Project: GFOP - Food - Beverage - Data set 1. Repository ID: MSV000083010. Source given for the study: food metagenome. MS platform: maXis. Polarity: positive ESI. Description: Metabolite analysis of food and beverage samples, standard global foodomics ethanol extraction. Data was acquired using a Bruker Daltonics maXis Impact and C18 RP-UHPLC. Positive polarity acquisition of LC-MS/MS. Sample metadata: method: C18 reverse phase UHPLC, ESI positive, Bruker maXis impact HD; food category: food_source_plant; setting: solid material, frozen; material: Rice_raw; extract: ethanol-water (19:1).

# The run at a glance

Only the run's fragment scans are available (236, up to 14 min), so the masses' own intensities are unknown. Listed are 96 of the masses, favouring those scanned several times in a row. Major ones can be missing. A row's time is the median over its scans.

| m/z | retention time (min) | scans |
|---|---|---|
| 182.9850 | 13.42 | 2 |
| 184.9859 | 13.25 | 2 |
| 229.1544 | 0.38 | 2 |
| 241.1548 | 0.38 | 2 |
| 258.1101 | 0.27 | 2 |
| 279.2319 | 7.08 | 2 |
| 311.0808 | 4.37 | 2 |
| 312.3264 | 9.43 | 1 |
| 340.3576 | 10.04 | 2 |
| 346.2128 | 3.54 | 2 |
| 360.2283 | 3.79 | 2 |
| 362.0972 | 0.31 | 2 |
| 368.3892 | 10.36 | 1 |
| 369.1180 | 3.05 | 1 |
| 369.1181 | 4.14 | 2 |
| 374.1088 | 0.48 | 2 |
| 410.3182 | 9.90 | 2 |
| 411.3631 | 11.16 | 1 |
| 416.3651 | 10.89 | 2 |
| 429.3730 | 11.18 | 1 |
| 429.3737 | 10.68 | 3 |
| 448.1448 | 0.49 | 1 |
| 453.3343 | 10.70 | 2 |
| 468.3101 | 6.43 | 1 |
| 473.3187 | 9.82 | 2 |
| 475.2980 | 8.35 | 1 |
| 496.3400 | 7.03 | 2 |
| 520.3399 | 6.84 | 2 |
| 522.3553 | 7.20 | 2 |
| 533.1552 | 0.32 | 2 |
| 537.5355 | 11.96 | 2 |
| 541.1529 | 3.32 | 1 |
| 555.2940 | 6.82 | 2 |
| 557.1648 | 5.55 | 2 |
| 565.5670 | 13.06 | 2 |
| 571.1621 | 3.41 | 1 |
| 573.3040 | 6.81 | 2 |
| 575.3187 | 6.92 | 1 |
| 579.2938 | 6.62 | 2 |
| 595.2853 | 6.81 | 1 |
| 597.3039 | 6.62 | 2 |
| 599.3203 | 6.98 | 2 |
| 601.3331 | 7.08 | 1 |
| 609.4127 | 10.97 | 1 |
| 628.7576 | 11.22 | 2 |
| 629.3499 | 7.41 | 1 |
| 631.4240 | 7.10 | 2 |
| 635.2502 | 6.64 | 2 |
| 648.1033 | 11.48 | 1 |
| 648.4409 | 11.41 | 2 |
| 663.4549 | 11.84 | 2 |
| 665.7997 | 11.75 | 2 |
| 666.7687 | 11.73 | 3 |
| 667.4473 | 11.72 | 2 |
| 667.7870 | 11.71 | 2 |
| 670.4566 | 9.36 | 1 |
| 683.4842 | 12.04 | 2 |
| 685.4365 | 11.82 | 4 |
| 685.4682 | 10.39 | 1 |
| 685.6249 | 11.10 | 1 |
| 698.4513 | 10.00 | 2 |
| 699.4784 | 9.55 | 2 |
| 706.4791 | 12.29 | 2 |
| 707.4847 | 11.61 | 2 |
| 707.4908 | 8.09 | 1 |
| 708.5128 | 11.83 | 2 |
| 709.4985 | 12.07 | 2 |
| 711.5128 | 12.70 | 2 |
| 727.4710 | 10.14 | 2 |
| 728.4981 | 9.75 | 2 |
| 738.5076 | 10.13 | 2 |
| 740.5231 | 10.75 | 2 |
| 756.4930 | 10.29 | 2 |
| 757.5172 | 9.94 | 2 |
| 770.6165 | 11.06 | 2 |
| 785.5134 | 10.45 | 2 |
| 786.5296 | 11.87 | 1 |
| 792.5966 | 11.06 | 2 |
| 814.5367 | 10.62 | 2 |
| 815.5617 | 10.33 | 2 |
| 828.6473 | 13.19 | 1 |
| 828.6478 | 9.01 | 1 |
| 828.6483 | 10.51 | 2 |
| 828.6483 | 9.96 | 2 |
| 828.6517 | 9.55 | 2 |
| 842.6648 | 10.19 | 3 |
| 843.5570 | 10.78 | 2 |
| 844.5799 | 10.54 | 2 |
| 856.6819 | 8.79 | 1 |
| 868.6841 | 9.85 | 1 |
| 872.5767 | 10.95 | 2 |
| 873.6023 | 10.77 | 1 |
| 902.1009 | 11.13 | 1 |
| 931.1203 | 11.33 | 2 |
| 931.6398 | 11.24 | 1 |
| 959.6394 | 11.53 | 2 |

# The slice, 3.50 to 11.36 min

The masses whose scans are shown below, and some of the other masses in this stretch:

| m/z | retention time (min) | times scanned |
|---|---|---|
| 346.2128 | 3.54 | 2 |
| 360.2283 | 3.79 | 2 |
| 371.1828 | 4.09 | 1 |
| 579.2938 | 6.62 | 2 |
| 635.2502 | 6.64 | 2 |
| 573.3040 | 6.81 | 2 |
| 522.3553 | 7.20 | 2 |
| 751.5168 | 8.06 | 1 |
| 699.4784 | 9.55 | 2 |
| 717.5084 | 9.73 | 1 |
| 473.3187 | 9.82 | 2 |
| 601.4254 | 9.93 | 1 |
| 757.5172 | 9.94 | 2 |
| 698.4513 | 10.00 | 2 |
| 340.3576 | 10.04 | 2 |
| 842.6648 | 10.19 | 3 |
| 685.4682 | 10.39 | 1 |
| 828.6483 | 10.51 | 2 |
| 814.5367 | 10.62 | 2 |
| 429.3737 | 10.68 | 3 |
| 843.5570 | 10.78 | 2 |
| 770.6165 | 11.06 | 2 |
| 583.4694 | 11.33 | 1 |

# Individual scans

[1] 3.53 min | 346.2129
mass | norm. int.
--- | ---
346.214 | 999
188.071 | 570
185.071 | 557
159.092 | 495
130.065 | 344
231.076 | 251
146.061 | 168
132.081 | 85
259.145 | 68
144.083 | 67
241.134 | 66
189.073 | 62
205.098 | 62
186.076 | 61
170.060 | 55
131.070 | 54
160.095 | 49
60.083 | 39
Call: Likely formula C19H27N3O3 ([M+H]+, ion C19H28N3O3+).
Fragment ions:
- 130.065 C9H8N+
- 132.081 C9H10N+
- 159.092 C10H11N2+ loss of C9H17NO3
- 170.060 C11H8NO+ loss of C8H20N2O2
- 185.071 C11H9N2O+ loss of C8H19NO2
- 188.071 C11H10NO2+ loss of C8H18N2O
- 205.098 C11H13N2O2+ loss of C8H15NO
- 231.076 C12H11N2O3+ loss of C7H17N
- 241.134 C15H17N2O+ loss of C4H11NO2
- 259.145 C15H19N2O2+ loss of C4H9NO
- 346.214 C19H28N3O3+ (precursor)

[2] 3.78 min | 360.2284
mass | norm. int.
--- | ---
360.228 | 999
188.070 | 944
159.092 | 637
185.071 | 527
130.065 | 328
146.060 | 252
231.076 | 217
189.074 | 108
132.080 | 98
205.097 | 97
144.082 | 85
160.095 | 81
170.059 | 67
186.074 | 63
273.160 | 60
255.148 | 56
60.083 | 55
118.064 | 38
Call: Formula candidates: C20H30N3O3+, score 0.62. Top candidate: [M+H]+ of C20H29N3O3. Assuming C20H30N3O3+: assigned product ions: 273.160 C16H21N2O2+, 255.148 C16H19N2O+, 231.076 C12H11N2O3+, 205.097 C11H13N2O2+, 188.070 C11H10NO2+, 185.071 C11H9N2O+, 159.092 C10H11N2+, 146.060 C9H8NO+, 144.082 C10H10N+, 132.080 C9H10N+, 130.065 C9H8N+, 118.064 C8H8N+.

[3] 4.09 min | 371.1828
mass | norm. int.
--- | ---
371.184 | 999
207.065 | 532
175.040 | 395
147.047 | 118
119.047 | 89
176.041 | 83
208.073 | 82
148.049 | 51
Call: Best ion formula, uncertain: C20H28NaO5+. Another ion of the same compound would help confirm this.
Fragment ions:
- 119.047 C6H8NaO+
- 175.040 C10H7O3+ loss of C10H21NaO2
- 207.065 C11H11O4+ loss of C9H17NaO
- 208.073 C11H12O4+•
- 371.184 C20H28NaO5+ (precursor)

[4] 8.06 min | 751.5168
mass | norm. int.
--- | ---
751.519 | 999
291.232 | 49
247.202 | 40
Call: Best ion formula, uncertain: C37H76NaO13+. Another ion of the same compound would help confirm this.
Fragment ions:
- 291.232 C19H31O2+
- 751.519 C37H76NaO13+ (precursor)

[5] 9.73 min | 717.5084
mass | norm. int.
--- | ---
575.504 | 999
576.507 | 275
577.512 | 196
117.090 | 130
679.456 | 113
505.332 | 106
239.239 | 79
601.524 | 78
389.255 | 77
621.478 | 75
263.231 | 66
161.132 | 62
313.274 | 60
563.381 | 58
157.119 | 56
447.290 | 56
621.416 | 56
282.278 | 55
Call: Best ion formula, uncertain: C39H74O9P+. This scan alone may not settle the call.
Fragment ions:
- 117.090 C6H13O2+
- 161.132 C12H17+
- 313.274 C19H37O3+
- 575.504 C37H67O4+ loss of C2H7O5P
Candidates for C39H73O9P [M+H]+, with the chance of each:
- Phosphatidyl ethanol, CCCCCCC=CCCCCCCCC(=O)OC(COC(=O)CCCCCCCC=CCCCCCCCC)COP(=O)(O)OCCO (19%)
- CCCCCCC=CCCCCCCCCCC(=O)OC(COC(=O)CCCCCCCC=CCCCCCC)COP(=O)(O)OCCO (17%)
- other (64%)

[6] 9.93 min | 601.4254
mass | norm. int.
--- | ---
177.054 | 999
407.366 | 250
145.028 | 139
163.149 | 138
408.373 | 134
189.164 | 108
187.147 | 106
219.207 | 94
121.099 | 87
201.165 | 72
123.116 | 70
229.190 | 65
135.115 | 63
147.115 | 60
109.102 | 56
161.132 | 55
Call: Composition C40H57O4+; not identified further. This scan alone may not settle the call.
Fragment ions:
- 109.102 C8H13+
- 145.028 C9H5O2+
- 161.132 C12H17+
- 163.149 C12H19+
- 177.054 C10H9O3+
- 187.147 C14H19+
- 189.164 C14H21+
- 407.366 C30H47+ loss of C10H10O4

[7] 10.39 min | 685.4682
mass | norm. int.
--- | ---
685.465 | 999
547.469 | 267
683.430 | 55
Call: Composition C39H66NaO8+; not identified further. Another ion of the same compound would help confirm this.

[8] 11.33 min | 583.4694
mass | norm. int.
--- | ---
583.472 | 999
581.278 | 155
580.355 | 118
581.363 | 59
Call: Composition C36H64NaO4+; not identified further. Another ion of the same compound would help confirm this.

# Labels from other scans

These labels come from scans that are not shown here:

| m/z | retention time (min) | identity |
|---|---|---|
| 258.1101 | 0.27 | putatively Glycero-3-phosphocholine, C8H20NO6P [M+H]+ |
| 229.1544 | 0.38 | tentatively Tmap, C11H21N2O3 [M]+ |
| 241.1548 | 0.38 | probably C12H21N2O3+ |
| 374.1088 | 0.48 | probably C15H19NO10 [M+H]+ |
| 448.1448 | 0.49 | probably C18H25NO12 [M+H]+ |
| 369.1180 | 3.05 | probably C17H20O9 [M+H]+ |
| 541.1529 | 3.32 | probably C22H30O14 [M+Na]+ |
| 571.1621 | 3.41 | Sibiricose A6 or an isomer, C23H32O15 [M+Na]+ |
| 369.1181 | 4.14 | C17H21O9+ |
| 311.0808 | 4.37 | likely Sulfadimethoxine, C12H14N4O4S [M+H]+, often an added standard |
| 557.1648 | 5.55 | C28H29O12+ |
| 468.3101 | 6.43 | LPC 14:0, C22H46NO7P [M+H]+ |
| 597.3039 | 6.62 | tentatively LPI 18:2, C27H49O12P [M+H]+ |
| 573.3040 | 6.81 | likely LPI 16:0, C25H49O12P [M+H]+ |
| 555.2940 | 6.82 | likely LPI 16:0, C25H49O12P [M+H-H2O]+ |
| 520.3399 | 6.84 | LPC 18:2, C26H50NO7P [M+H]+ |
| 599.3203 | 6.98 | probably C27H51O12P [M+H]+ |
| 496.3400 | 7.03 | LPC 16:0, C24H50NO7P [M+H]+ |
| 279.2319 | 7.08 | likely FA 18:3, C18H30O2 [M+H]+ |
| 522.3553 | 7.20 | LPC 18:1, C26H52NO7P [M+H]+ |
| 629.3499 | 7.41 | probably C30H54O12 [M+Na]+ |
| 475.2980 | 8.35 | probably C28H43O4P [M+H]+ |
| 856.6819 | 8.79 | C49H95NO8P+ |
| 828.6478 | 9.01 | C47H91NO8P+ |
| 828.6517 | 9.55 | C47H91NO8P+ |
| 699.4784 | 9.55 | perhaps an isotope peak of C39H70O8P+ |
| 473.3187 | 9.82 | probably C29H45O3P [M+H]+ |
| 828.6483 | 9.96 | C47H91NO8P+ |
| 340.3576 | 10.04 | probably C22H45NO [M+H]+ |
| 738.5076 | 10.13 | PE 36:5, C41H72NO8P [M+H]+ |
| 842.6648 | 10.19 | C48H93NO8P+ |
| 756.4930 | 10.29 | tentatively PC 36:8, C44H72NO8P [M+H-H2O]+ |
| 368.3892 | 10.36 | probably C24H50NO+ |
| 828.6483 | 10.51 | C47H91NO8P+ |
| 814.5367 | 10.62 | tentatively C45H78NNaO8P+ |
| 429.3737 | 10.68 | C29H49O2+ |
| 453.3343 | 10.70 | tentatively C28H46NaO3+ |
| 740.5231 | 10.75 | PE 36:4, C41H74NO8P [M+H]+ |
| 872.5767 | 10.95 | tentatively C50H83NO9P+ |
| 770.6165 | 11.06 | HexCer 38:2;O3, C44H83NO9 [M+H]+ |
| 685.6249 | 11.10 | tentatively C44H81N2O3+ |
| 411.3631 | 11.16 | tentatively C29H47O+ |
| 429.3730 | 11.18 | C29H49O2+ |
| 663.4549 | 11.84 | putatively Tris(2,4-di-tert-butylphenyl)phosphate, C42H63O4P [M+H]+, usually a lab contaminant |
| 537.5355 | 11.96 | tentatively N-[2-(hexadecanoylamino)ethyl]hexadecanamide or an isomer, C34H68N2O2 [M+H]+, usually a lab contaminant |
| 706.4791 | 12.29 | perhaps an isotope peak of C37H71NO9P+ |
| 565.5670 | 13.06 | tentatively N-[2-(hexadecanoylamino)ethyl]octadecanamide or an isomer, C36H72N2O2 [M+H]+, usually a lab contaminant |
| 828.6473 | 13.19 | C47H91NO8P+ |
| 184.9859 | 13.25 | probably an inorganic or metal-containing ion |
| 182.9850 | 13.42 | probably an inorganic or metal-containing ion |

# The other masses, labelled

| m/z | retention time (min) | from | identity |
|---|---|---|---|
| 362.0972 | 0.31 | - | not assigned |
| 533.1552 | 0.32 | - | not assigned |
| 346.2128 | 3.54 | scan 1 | probably C19H27N3O3 [M+H]+ |
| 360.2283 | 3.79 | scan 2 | not assigned |
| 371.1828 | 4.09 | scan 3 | tentatively C20H28NaO5+ |
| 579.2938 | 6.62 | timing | probably [M+H-H2O]+ of the molecule that gives 597.3039 (tentatively LPI 18:2) |
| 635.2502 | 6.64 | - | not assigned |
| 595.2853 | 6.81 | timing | probably [M+Na]+ of the molecule that gives 573.3040 (likely LPI 16:0) |
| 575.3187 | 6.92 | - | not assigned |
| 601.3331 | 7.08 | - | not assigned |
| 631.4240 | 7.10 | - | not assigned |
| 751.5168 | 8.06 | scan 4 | tentatively C37H76NaO13+ |
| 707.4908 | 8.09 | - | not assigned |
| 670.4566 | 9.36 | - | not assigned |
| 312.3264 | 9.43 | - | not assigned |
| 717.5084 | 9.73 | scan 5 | tentatively C39H74O9P+ |
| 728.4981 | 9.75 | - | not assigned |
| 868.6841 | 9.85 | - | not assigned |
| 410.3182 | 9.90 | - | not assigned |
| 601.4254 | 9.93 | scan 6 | probably C40H57O4+ |
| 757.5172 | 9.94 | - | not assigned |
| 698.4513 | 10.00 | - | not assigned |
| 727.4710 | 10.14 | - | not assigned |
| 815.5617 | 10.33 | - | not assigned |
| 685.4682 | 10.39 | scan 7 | probably C39H66NaO8+ |
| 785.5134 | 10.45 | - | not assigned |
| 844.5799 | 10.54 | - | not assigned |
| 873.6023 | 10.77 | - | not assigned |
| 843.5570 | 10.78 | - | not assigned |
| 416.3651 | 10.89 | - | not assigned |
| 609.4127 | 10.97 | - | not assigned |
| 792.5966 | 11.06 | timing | probably [M+Na]+ of the molecule that gives 770.6165 (HexCer 38:2;O3) |
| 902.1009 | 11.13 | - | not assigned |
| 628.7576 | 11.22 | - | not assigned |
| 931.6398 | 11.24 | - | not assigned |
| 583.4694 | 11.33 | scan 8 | probably C36H64NaO4+ |
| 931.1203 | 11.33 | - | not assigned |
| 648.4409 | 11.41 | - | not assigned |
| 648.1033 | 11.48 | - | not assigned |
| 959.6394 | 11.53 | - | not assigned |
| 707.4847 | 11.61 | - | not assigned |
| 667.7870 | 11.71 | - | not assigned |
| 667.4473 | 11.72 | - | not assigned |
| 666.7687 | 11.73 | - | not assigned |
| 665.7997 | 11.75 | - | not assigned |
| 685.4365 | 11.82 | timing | probably [M+Na]+ of the molecule that gives 663.4549 (putatively Tris(2,4-di-tert-butylphenyl)phosphate), usually a lab contaminant |
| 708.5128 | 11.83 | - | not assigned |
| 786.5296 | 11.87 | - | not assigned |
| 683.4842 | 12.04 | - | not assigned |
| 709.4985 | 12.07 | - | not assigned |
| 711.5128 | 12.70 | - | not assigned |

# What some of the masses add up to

- At 6.62 min, 2 masses probably come from one molecule, tentatively LPI 18:2 (C27H49O12P): 597.3039 [M+H]+ and 579.2938 [M+H-H2O]+.
- At 6.81 min, 2 masses probably come from one molecule, likely LPI 16:0 (C25H49O12P): 573.3040 [M+H]+ and 595.2853 [M+Na]+.
- At 11.06 min, 2 masses probably come from one molecule, HexCer 38:2;O3 (C44H83NO9): 770.6165 [M+H]+ and 792.5966 [M+Na]+.
- At 11.84 min, 2 masses probably come from one molecule, putatively Tris(2,4-di-tert-butylphenyl)phosphate (C42H63O4P), usually a lab contaminant: 663.4549 [M+H]+ and 685.4365 [M+Na]+.